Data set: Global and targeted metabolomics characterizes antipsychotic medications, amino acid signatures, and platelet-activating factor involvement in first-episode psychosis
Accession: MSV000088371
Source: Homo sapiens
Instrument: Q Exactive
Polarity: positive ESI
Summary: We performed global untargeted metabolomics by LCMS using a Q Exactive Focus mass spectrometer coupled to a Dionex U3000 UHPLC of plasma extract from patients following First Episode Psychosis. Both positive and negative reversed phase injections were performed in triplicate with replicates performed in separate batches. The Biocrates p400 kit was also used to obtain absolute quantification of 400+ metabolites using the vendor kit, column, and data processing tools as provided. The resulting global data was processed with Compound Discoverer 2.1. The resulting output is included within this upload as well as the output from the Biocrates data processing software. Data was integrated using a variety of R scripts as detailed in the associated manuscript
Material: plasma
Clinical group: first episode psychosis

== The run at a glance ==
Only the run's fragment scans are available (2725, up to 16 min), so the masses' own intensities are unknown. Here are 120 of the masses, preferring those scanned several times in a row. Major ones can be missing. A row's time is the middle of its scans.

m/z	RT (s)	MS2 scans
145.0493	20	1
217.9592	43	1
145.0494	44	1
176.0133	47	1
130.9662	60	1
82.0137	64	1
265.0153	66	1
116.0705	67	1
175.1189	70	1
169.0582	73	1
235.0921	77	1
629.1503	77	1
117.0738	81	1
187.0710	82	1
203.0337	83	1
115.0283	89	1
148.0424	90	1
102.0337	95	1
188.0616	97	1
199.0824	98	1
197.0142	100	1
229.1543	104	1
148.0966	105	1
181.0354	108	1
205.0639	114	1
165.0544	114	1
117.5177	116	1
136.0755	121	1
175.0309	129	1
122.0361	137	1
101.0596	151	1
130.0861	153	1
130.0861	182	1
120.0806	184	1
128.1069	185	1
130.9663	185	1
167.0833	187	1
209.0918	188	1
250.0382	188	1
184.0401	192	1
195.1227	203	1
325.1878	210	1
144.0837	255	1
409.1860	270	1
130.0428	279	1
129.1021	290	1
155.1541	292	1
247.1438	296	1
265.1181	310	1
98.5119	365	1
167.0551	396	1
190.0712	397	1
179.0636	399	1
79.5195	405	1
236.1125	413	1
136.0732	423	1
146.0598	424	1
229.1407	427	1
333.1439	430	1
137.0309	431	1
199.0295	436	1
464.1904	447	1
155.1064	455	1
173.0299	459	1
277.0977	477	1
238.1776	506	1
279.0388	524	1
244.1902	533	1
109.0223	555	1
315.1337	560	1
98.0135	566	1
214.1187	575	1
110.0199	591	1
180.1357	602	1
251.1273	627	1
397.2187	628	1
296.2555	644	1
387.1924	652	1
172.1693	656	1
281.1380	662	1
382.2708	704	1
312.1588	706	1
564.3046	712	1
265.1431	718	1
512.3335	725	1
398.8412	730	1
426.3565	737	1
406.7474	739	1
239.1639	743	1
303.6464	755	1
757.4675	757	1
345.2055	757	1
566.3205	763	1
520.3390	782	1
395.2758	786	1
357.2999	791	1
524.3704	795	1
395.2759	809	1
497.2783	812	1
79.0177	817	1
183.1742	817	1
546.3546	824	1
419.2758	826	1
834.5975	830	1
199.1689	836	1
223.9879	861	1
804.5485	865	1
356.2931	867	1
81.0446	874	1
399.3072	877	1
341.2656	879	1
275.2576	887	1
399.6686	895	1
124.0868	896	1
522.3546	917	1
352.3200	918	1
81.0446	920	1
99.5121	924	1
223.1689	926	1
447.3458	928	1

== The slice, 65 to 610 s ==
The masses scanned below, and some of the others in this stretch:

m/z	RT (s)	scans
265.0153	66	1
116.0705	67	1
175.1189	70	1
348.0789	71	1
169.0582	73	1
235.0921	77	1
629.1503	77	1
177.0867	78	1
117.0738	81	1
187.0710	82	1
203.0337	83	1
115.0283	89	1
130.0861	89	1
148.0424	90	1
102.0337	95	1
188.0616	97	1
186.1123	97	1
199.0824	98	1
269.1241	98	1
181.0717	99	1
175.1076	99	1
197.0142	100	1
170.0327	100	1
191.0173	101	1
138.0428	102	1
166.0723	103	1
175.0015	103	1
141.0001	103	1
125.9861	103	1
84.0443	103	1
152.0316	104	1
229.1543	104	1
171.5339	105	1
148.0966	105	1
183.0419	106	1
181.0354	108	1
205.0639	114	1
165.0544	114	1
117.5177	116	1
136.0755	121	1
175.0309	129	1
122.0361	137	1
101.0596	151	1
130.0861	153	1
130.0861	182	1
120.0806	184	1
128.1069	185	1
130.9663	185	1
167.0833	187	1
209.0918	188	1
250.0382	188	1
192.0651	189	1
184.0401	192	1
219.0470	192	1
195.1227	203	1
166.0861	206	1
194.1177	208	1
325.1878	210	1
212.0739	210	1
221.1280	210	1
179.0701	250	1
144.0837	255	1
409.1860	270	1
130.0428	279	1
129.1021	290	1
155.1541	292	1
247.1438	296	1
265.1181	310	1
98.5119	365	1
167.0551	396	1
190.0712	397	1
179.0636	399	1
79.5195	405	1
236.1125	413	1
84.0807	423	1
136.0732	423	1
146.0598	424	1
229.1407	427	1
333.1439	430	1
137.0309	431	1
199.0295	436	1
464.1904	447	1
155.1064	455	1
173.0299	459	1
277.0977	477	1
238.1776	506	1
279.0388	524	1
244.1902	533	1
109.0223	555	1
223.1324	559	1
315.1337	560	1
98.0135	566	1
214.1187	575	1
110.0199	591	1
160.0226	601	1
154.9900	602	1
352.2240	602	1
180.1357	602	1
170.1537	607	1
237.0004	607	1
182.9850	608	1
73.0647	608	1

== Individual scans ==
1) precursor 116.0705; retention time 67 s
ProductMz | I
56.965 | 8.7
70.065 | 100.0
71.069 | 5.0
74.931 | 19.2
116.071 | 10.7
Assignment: Composition C5H10NO2+; not identified further. Estimated probability 1.00. Likely class: Carboxylic acids and derivatives. Possibly formed in the source.
Peak formulas, by exact mass:
116.071 = C5H10NO2+ (precursor)
70.065 = C4H8N+ (CH2O2 lost)

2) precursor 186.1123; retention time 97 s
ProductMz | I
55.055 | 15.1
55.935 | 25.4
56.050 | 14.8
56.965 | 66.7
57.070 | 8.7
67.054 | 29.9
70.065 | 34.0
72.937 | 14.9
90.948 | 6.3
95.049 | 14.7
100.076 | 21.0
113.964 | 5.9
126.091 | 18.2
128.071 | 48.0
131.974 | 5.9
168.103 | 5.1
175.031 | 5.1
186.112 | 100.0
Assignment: Likely formula C9H15NO3 ([M+H]+, ion C9H16NO3+). This scan alone may not settle the call. Estimated probability 0.74.
Peak formulas, by exact mass:
186.112 = C9H16NO3+ (precursor)
168.103 = C9H14NO2+ (H2O lost)
128.071 = C6H10NO2+ (C3H6O lost)
126.091 = C7H12NO+ (C2H4O2 lost)
100.076 = C5H10NO+ (C4H6O2 lost)
95.049 = C6H7O+ (C3H9NO2 lost)
70.065 = C4H8N+
67.054 = C5H7+
57.070 = C4H9+
56.050 = C3H6N+
55.055 = C4H7+

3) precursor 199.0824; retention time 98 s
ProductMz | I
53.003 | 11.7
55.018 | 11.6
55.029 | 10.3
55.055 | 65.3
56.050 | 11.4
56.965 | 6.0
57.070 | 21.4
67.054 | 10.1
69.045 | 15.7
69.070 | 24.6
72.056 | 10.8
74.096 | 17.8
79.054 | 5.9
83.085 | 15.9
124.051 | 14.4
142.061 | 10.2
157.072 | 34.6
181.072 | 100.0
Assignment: Likely formula C7H10N4O3 ([M+H]+, ion C7H11N4O3+). Estimated probability 0.98.
Possible structures for C7H10N4O3 [M+H]+ (probability):
5-Acetylamino-6-amino-3-methyluracil, CC(=O)Nc1c(N)[nH]c(=O)n(C)c1=O: 22%
6-amino-5[N-methylformylamino]-1-methyluracil, CC(=O)Nc1c(O)nc(=O)n(C)c1N: 5%
something else: 73%
Peak formulas, by exact mass:
181.072 = C7H9N4O2+ (H2O lost)
157.072 = C5H9N4O2+ (C2H2O lost)
142.061 = C5H8N3O2+ (C2H3NO lost)
124.051 = C5H6N3O+ (C2H5NO2 lost)
69.070 = C5H9+
69.045 = C3H5N2+
67.054 = C5H7+
57.070 = C4H9+
56.050 = C3H6N+
55.055 = C4H7+
55.029 = C2H3N2+
55.018 = C3H3O+
53.003 = C3HO+

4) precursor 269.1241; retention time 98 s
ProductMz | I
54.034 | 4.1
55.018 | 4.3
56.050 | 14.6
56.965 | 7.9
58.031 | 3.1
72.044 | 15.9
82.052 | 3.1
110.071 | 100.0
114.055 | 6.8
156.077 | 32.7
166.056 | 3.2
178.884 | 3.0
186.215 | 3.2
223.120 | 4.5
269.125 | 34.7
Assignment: [M+H]+ of C11H16N4O4, probably N-Acetyl-L-carnosine, CC(=O)NCCC(=O)NC(Cc1cnc[nH]1)C(=O)O. Estimated probability 0.89.
Possible structures for C11H16N4O4 [M+H]+ (probability):
N-Acetyl-L-carnosine, CC(=O)NCCC(=O)NC(Cc1cnc[nH]1)C(=O)O: 89%
something else: 11%
Peak formulas, by exact mass:
269.125 = C11H17N4O4+ (precursor)
223.120 = C10H15N4O2+ (CH2O2 lost)
156.077 = C6H10N3O2+ (*NC(Cc1cnc[nH]1)C(=O)O)
114.055 = C5H8NO2+ (*C(=O)CCNC(C)=O)
110.071 = C5H8N3+ histidine immonium
72.044 = C3H6NO+
56.050 = C3H6N+
55.018 = C3H3O+
54.034 = C3H4N+

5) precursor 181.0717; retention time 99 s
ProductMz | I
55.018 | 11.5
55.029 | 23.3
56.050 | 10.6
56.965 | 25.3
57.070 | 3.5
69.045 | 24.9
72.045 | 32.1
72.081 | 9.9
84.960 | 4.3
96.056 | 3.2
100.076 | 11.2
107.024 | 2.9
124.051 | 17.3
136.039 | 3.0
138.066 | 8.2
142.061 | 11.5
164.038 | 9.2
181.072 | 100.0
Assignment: Appears at about the same time as scan 3, and the two masses fit one molecule, C7H10N4O3, as [M+H]+ there and [M+H-H2O]+ here. From this scan alone: [M+H]+ of C7H8N4O2, probably Theophylline, Cn1c(=O)c2[nH]cnc2n(C)c1=O. Estimated probability 0.78.
Possible structures for C7H8N4O2 [M+H]+ (probability):
Theophylline, Cn1c(=O)c2[nH]cnc2n(C)c1=O: 78%
1,7-dimethyl-9H-purine-6,8-dione, Cn1cnc2[nH]c(=O)n(C)c2c1=O: 6%
Paraxanthine, Cn1c(O)nc2ncn(C)c2c1=O: 5%
something else: 11%
Peak formulas, by exact mass:
181.072 = C7H9N4O2+ (precursor)
142.061 = C5H8N3O2+ (C2HN lost)
138.066 = C6H8N3O+ (HNCO lost)
124.051 = C5H6N3O+ (C2H3NO lost)
107.024 = C5H3N2O+ (C2H6N2O lost)
96.056 = C4H6N3+ (C3H3NO2 lost)
72.045 = C3H6NO+
69.045 = C3H5N2+
57.070 = C4H9+
56.050 = C3H6N+
55.029 = C2H3N2+
55.018 = C3H3O+

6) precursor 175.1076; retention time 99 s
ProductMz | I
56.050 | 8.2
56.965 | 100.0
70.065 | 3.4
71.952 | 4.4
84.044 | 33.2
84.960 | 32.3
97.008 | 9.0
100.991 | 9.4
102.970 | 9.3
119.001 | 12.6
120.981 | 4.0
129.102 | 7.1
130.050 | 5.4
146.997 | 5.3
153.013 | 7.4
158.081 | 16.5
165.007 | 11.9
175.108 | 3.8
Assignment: Composition C7H15N2O3+; not identified further. Some main peaks are unassigned, so the spectrum may be mixed.

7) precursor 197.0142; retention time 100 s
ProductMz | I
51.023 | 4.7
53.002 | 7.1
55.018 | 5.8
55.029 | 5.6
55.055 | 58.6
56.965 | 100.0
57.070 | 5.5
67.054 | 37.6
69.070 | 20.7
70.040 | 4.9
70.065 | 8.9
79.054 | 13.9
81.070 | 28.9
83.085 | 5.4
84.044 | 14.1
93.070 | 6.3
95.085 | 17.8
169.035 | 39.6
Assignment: Fragments with one fitting formula: 55.029 C2H3N2+.

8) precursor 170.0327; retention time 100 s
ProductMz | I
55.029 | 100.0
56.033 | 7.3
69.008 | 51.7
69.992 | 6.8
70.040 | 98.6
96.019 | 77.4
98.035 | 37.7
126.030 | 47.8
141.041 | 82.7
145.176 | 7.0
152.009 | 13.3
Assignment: Fragments with one fitting formula: 98.035 C3H4N3O+, 96.019 C3H2N3O+, 70.040 C2H4N3+, 69.008 C2HN2O+, 55.029 C2H3N2+.

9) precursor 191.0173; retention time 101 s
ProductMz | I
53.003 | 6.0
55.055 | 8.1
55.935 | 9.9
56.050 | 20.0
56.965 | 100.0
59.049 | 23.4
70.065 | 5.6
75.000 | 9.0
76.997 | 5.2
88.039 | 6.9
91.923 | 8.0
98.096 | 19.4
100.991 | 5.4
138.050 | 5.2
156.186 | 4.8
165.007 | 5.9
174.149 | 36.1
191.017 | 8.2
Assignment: Composition C5H4N4NaO3+; not identified further. This ion alone may not settle the call. Some main peaks are unassigned, so the spectrum may be mixed.

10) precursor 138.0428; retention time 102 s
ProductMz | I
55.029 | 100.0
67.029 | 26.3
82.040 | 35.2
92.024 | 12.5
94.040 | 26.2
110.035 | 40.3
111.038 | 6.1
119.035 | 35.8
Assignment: Fragments with one fitting formula: 110.035 C4H4N3O+, 94.040 C4H4N3+, 92.024 C4H2N3+, 82.040 C3H4N3+, 67.029 C3H3N2+, 55.029 C2H3N2+.

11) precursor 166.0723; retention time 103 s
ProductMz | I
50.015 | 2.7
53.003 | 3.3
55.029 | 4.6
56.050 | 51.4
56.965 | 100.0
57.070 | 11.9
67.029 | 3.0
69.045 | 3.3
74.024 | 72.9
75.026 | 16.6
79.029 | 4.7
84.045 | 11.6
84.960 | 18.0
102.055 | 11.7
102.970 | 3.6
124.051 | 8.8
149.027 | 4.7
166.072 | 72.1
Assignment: Ion formula probably C6H8N5O+. The call may need more than this one scan.

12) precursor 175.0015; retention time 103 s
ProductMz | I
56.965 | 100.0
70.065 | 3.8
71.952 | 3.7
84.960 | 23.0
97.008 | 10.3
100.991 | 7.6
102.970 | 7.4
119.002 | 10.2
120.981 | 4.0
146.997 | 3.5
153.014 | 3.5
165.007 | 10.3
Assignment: Ion formula probably C5H4KN4O+. This ion alone may not settle the call. Some main peaks are unassigned, so the spectrum may be mixed.

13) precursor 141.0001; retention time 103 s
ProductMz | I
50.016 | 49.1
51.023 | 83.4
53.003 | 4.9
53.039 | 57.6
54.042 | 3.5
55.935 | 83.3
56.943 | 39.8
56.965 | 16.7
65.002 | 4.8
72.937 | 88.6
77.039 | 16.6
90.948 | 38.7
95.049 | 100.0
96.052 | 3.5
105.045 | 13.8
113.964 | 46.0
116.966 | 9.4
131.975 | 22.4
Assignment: Composition C6H5O2S+; not identified further. Some main peaks are unassigned, so the spectrum may be mixed.

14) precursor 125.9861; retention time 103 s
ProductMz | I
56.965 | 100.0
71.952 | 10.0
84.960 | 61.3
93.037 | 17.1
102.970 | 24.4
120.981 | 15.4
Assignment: Reads as inorganic or metal-containing ion. Estimated probability 0.80.

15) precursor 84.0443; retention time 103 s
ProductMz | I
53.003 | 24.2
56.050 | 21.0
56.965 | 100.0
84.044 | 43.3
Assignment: Ion formula probably C4H6NO+. This scan alone may not settle the call. Some main peaks are unassigned, so the spectrum may be mixed.

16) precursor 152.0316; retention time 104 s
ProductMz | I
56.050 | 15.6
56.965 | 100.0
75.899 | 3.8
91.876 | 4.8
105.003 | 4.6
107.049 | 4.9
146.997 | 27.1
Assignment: Ion formula probably C5H7NNaO3+. This ion alone may not settle the call. Some main peaks are unassigned, so the spectrum may be mixed.

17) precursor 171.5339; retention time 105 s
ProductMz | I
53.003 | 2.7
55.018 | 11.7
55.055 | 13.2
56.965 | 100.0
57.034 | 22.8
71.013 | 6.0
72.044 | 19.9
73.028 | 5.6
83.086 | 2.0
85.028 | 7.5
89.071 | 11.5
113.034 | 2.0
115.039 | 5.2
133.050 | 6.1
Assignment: Not annotated.

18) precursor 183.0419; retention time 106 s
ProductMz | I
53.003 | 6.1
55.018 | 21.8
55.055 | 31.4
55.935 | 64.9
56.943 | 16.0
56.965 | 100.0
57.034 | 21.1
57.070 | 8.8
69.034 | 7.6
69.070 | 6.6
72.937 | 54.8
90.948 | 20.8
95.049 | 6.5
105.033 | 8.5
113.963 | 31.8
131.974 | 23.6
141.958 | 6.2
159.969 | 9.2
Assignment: Likely iron adduct ion: FeC3H15N2O3+. Estimated probability 0.77.

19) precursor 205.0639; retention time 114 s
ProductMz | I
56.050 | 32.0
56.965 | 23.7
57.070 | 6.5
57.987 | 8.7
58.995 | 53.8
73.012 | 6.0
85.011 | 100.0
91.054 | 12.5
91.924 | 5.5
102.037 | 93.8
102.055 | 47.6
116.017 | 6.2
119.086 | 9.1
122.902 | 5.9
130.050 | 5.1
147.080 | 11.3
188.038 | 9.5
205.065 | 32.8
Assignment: Likely formula C7H12N2O3S ([M+H]+, ion C7H13N2O3S+). Estimated probability 0.76. Likely class: Carboxylic acids and derivatives.
Possible structures for C7H12N2O3S [M+H]+ (probability):
2-[(2-methyl-1,3-thiazolidine-4-carbonyl)amino]acetic acid, CC1NC(C(=O)NCC(=O)O)CS1: 24%
C=CSCC(N)C(=O)NCC(=O)O (in silico): 4%
something else: 72%
Peak formulas, by exact mass:
205.065 = C7H13N2O3S+ (precursor)
188.038 = C7H10NO3S+ (NH3 lost)
130.050 = C5H8NO3+ (C2H5NS lost)
116.017 = C4H6NOS+ (C3H7NO2 lost)
102.055 = C4H8NO2+
102.037 = C4H8NS+
91.054 = C7H7+
85.011 = C4H5S+
58.995 = C2H3S+
57.070 = C4H9+
56.050 = C3H6N+

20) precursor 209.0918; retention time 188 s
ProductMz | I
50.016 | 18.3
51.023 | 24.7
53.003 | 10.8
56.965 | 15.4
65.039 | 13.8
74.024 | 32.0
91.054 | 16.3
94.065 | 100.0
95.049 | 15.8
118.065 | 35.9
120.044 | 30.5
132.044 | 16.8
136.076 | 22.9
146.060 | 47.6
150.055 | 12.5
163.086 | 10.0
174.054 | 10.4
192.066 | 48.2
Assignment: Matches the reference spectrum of Kynurenine. Formula C10H12N2O3, ion [M+H]+, structure Nc1ccccc1C(=O)CC(N)C(=O)O. Stereochemistry is not determined. Class: Organic oxygen compounds > Organooxygen compounds.
Peak formulas, by exact mass:
192.066 = C10H10NO3+ (NH3 lost)
174.054 = C10H8NO2+ (H2O + NH3 lost)
163.086 = C9H11N2O+ (CH2O2 lost)
150.055 = C8H8NO2+ (C2H5NO lost)
146.060 = C9H8NO+ (CH5NO2 lost)
136.076 = C8H10NO+ (*CC(=O)c1ccccc1N)
132.044 = C8H6NO+ (C2H7NO2 lost)
120.044 = C7H6NO+ (*C(=O)c1ccccc1N)
118.065 = C8H8N+ (C2H5NO3 lost)
95.049 = C6H7O+
94.065 = C6H8N+ (*c1ccccc1N)
91.054 = C7H7+
74.024 = C2H4NO2+
65.039 = C5H5+
53.003 = C3HO+
51.023 = C4H3+
50.016 = C4H2+•

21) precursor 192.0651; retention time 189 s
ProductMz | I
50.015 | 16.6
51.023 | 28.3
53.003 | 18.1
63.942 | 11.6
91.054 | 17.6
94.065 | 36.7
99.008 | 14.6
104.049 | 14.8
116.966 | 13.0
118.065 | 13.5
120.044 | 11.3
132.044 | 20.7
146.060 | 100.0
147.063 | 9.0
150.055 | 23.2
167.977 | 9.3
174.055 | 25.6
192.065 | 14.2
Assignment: Comes out with scan 20, and together they fit one molecule, C10H12N2O3, as [M+H]+ there and [M+H-NH3]+ here. So this ion is probably C10H10NO3+.
Peak formulas, by exact mass:
192.065 = C10H10NO3+ (precursor)
174.055 = C10H8NO2+ (H2O lost)
150.055 = C8H8NO2+ (C2H2O lost)
146.060 = C9H8NO+ (CH2O2 lost)
132.044 = C8H6NO+ (C2H4O2 lost)
120.044 = C7H6NO+ (C3H4O2 lost)
118.065 = C8H8N+ (C2H2O3 lost)
104.049 = C7H6N+ (C3H4O3 lost)
99.008 = C4H3O3+ (C6H7N lost)
94.065 = C6H8N+ (C4H2O3 lost)
91.054 = C7H7+
53.003 = C3HO+
51.023 = C4H3+
50.015 = C4H2+•

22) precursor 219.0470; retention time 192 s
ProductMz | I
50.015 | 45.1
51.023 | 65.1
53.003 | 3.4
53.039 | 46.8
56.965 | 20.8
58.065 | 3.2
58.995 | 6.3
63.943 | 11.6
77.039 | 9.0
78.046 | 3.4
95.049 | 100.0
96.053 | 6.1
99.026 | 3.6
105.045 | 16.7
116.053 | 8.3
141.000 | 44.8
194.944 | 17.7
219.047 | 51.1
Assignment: Composition C12H11O2S+; not identified further. Estimated probability 1.00. Likely class: Benzene and substituted derivatives.
Peak formulas, by exact mass:
219.047 = C12H11O2S+ (precursor)
141.000 = C6H5O2S+ (C6H6 lost)
95.049 = C6H7O+
77.039 = C6H5+
58.995 = C2H3S+
53.039 = C4H5+
51.023 = C4H3+
50.015 = C4H2+•

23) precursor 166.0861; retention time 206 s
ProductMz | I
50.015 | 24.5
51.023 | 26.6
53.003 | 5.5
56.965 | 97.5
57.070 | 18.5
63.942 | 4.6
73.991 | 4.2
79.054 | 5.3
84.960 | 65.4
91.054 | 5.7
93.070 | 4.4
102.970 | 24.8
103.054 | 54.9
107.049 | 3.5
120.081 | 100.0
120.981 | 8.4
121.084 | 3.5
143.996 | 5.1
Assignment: Best structure, with high confidence: Phenylalanine, NC(Cc1ccccc1)C(=O)O (C9H11NO2, [M+H]+). Estimated probability 0.92.
Possible structures for C9H11NO2 [M+H]+ (probability):
Phenylalanine, NC(Cc1ccccc1)C(=O)O: 92%
something else: 8%
Peak formulas, by exact mass:
120.081 = C8H10N+ phenylalanine immonium
103.054 = C8H7+ (CH5NO2 lost)
93.070 = C7H9+ (*Cc1ccccc1)
91.054 = C7H7+ benzyl/tropylium
79.054 = C6H7+ (*c1ccccc1)
57.070 = C4H9+
53.003 = C3HO+
51.023 = C4H3+
50.015 = C4H2+•

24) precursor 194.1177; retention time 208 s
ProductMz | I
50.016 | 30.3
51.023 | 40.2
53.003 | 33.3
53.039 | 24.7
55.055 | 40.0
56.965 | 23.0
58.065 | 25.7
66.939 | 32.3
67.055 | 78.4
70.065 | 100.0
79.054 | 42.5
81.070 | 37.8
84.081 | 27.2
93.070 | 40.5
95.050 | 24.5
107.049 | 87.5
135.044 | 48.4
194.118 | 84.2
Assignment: Composition C11H16NO2+; not identified further. Estimated probability 1.00.
Possible structures for C11H15NO2 [M+H]+ (probability):
3,4-Methylenedioxy-N-methylamphetamine (MDMA), CNC(C)Cc1ccc2c(c1)OCO2: 24%
CC1=C(C2CC2)OC2CCCN2C1=O: 5%
something else: 71%
Peak formulas, by exact mass:
194.118 = C11H16NO2+ (precursor)
135.044 = C8H7O2+ (C3H9N lost)
107.049 = C7H7O+ (C4H9NO lost)
95.050 = C6H7O+ (C5H9NO lost)
93.070 = C7H9+
84.081 = C5H10N+
81.070 = C6H9+
79.054 = C6H7+
70.065 = C4H8N+
67.055 = C5H7+
58.065 = C3H8N+
55.055 = C4H7+
53.039 = C4H5+
53.003 = C3HO+
51.023 = C4H3+
50.016 = C4H2+•

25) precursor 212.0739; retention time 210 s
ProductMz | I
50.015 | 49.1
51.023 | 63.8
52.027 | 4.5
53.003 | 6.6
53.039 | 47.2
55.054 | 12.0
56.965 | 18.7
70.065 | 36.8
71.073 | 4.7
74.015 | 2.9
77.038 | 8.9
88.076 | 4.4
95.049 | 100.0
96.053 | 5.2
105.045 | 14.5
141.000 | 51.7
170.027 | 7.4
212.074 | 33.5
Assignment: Ion formula probably C10H14NO2S+. Estimated probability 0.54.
Possible structures for C10H13NO2S [M+H]+ (probability):
1-(benzenesulfonyl)pyrrolidine, O=S(=O)(c1ccccc1)N1CCCC1: 44%
something else: 56%
Peak formulas, by exact mass:
212.074 = C10H14NO2S+ (precursor)
170.027 = C7H8NO2S+ (C3H6 lost)
141.000 = C6H5O2S+ (C4H9N lost)
95.049 = C6H7O+
88.076 = C4H10NO+
77.038 = C6H5+
70.065 = C4H8N+
55.054 = C4H7+
53.039 = C4H5+
53.003 = C3HO+
51.023 = C4H3+
50.015 = C4H2+•

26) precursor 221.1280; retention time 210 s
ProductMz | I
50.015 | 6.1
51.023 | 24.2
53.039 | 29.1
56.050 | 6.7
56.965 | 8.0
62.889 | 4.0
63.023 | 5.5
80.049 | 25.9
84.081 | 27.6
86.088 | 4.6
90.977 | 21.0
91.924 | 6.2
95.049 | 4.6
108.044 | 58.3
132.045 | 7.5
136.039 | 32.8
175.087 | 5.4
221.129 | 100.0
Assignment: Likely formula C12H16N2O2 ([M+H]+, ion C12H17N2O2+). Estimated probability 0.96.
Possible structures for C12H16N2O2 [M+H]+ (probability):
4-(piperidin-1-ylamino)benzoic acid, O=C(O)c1ccc(NN2CCCCC2)cc1: 6%
1-[(2-nitrophenyl)methyl]piperidine, O=[N+]([O-])c1ccccc1CN1CCCCC1: 5%
something else: 89%
Peak formulas, by exact mass:
221.129 = C12H17N2O2+ (precursor)
175.087 = C10H11N2O+ (C2H6O lost)
136.039 = C7H6NO2+ (C5H11N lost)
132.045 = C8H6NO+ (C4H11NO lost)
108.044 = C6H6NO+
95.049 = C6H7O+
84.081 = C5H10N+
80.049 = C5H6N+
63.023 = C5H3+
56.050 = C3H6N+
53.039 = C4H5+
51.023 = C4H3+
50.015 = C4H2+•

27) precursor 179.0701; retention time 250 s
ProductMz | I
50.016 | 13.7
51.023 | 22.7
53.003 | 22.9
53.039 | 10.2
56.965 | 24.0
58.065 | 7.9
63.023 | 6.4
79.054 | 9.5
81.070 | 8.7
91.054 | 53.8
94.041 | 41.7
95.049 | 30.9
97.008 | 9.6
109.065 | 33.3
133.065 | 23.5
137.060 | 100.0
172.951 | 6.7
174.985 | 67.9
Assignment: Composition C10H11O3+; not identified further. Estimated probability 1.00.
Peak formulas, by exact mass:
137.060 = C8H9O2+ (C2H2O lost)
133.065 = C9H9O+ (CH2O2 lost)
109.065 = C7H9O+ (C3H2O2 lost)
95.049 = C6H7O+ (C4H4O2 lost)
94.041 = C6H6O+•
91.054 = C7H7+ (C3H4O3 lost)
81.070 = C6H9+ (C4H2O3 lost)
79.054 = C6H7+
63.023 = C5H3+
53.039 = C4H5+
53.003 = C3HO+
51.023 = C4H3+
50.016 = C4H2+•

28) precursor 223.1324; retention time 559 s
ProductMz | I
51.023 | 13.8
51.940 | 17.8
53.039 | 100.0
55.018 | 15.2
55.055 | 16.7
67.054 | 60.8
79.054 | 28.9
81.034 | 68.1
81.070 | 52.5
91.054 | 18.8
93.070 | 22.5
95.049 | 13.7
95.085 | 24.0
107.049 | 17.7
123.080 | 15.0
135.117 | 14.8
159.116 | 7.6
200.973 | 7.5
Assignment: Composition C13H19O3+; not identified further. Estimated probability 0.99.
Peak formulas, by exact mass:
159.116 = C12H15+ (CH2O2 + H2O lost)
135.117 = C10H15+ (C3H4O3 lost)
123.080 = C8H11O+
107.049 = C7H7O+
95.085 = C7H11+
95.049 = C6H7O+
93.070 = C7H9+
91.054 = C7H7+
81.070 = C6H9+
81.034 = C5H5O+
79.054 = C6H7+
67.054 = C5H7+
55.055 = C4H7+
55.018 = C3H3O+
53.039 = C4H5+
51.023 = C4H3+

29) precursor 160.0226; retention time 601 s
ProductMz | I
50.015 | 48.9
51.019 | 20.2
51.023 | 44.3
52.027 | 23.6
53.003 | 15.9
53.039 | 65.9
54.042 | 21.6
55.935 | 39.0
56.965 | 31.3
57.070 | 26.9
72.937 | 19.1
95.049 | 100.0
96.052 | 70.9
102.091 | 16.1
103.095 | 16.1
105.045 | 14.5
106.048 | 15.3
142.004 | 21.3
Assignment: Fragments with one fitting formula: 105.045 C6H5N2+.

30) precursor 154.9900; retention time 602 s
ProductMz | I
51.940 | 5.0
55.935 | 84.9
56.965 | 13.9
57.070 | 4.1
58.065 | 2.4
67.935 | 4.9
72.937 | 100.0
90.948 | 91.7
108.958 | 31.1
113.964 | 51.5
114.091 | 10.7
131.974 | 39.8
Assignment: Reads as inorganic or metal-containing ion. Estimated probability 0.80.

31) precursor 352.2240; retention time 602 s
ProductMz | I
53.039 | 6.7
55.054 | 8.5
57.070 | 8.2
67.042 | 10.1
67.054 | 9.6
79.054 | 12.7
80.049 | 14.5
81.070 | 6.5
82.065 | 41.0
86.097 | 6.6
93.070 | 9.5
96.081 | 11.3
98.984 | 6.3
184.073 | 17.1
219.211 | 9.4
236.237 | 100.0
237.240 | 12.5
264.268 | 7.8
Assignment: Composition C16H35NO5P+; not identified further.

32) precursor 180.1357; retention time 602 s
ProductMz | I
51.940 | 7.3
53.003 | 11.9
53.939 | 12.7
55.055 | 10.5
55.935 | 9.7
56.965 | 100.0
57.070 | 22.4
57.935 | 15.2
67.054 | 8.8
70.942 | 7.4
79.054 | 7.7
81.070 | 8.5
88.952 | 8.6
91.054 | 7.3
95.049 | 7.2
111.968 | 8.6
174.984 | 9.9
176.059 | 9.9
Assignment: Fragments with one fitting formula: 57.070 C4H9+, 55.055 C4H7+.

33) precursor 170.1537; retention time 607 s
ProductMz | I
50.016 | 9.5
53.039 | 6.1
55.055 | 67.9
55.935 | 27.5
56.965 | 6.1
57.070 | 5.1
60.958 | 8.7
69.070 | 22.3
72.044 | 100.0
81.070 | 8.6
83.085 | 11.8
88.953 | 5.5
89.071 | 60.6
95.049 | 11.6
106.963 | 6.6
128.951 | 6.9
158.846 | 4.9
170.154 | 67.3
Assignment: Likely formula C10H19NO ([M+H]+, ion C10H20NO+). Estimated probability 0.80.
Peak formulas, by exact mass:
170.154 = C10H20NO+ (precursor)
83.085 = C6H11+ (C4H9NO lost)
81.070 = C6H9+ (C4H11NO lost)
72.044 = C3H6NO+ (C7H14 lost)
69.070 = C5H9+
57.070 = C4H9+
55.055 = C4H7+
53.039 = C4H5+

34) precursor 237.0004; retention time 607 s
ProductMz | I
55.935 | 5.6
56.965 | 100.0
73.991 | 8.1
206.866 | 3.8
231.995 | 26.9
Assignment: Likely calcium adduct ion: CaC8H9N2O2S+. Estimated probability 0.56.

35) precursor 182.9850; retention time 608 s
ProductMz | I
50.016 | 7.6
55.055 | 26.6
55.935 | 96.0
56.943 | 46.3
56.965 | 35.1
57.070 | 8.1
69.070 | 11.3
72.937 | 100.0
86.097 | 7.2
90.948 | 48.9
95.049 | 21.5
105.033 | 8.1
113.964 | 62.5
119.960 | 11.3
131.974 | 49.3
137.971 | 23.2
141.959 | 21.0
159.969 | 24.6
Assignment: Reads as inorganic or metal-containing ion. Estimated probability 0.80.

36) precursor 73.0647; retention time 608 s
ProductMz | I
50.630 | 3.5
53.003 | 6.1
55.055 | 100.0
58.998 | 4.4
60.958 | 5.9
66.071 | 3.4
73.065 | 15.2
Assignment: Likely formula C4H8O ([M+H]+, ion C4H9O+). Estimated probability 0.94.
Possible structures for C4H8O [M+H]+ (probability):
2-methylpropanal, CC(C)C=O: 26%
Butanone, CCC(C)=O: 14%
Butanal, CCCC=O: 13%
Tetrahydrofuran, C1CCOC1: 5%
something else: 42%
Peak formulas, by exact mass:
73.065 = C4H9O+ (precursor)
55.055 = C4H7+ (H2O lost)

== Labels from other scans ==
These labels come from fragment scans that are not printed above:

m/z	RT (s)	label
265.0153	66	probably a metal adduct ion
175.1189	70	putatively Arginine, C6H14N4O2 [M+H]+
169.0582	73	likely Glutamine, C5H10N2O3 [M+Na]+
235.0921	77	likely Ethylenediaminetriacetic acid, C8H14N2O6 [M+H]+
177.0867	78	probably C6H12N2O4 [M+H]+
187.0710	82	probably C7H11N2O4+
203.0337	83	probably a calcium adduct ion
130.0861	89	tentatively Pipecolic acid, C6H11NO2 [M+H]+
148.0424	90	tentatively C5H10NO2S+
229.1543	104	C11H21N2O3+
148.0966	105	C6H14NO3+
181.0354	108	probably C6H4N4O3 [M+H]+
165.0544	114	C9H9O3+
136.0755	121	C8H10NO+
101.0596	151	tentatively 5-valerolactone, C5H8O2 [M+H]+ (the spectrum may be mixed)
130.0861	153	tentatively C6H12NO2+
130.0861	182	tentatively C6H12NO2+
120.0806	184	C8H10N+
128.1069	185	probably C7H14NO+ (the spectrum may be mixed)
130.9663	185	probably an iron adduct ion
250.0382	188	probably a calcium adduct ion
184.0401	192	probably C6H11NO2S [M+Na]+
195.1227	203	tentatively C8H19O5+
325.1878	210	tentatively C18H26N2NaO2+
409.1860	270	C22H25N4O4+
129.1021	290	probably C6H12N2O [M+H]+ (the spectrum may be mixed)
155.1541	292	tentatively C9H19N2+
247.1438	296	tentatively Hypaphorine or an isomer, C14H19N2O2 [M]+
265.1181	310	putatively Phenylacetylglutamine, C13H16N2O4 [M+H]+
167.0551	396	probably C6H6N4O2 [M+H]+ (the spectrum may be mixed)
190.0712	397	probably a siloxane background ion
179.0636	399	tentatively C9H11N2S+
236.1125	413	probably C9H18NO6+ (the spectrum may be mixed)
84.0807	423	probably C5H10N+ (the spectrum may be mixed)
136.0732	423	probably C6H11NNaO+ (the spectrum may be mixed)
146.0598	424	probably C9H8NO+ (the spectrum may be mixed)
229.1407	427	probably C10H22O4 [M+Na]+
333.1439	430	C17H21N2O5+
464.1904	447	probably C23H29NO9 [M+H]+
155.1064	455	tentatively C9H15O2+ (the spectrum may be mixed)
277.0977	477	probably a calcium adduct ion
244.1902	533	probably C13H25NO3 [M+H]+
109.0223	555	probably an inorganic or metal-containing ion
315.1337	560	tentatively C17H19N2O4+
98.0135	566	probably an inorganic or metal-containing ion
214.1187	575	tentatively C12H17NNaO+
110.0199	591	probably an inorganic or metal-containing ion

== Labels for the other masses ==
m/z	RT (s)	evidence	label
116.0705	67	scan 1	C5H10NO2+
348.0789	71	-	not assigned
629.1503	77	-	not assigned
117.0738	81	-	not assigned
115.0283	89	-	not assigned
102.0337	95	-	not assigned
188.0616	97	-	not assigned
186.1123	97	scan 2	probably C9H15NO3 [M+H]+
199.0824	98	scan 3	probably C7H10N4O3 [M+H]+
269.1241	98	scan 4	likely N-Acetyl-L-carnosine, C11H16N4O4 [M+H]+
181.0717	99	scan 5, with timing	likely Theophylline, C7H8N4O2 [M+H]+, though it may just be [M+H-H2O]+ of the molecule that gives 199.0824 (C7H10N4O3)
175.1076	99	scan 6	probably C7H15N2O3+ (the spectrum may be mixed)
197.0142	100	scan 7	not assigned
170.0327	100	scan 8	not assigned
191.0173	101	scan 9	probably C5H4N4NaO3+ (the spectrum may be mixed)
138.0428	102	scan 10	not assigned
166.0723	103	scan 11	tentatively C6H8N5O+
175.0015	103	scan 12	tentatively C5H4KN4O+ (the spectrum may be mixed)
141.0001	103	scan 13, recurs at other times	probably C6H5O2S+ (the spectrum may be mixed) (perhaps background, or a peak's tail)
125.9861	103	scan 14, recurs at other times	probably an inorganic or metal-containing ion (perhaps background, or a peak's tail)
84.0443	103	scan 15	tentatively C4H6NO+ (the spectrum may be mixed)
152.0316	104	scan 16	tentatively C5H7NNaO3+ (the spectrum may be mixed)
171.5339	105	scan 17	not assigned
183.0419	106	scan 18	probably an iron adduct ion
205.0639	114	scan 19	probably C7H12N2O3S [M+H]+
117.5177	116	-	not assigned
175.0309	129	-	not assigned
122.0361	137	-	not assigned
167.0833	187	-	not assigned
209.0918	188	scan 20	putatively Kynurenine, C10H12N2O3 [M+H]+
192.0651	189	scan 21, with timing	probably [M+H-NH3]+ of the molecule that gives 209.0918 (putatively Kynurenine)
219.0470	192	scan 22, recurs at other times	C12H11O2S+ (perhaps background, or a peak's tail)
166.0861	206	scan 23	Phenylalanine, C9H11NO2 [M+H]+
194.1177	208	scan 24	C11H16NO2+
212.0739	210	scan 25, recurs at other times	tentatively C10H14NO2S+ (perhaps background, or a peak's tail)
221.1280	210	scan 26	probably C12H16N2O2 [M+H]+
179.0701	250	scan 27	C10H11O3+
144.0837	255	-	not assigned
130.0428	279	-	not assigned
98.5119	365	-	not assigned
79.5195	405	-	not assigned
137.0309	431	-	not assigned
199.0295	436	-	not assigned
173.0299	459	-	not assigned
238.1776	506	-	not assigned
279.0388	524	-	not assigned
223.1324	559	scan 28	C13H19O3+
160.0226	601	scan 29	not assigned
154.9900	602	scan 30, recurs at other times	probably an inorganic or metal-containing ion (perhaps background, or a peak's tail)
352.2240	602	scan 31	probably C16H35NO5P+
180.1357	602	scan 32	not assigned
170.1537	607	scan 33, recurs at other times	probably C10H19NO [M+H]+ (perhaps background, or a peak's tail)
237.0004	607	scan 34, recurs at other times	probably a calcium adduct ion (perhaps background, or a peak's tail)
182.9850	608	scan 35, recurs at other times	probably an inorganic or metal-containing ion (perhaps background, or a peak's tail)
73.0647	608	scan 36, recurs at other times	probably C4H8O [M+H]+ (perhaps background, or a peak's tail)

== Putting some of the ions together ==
- At 188 s, 2 masses probably come from one molecule, putatively Kynurenine (C10H12N2O3): 209.0918 [M+H]+ and 192.0651 [M+H-NH3]+.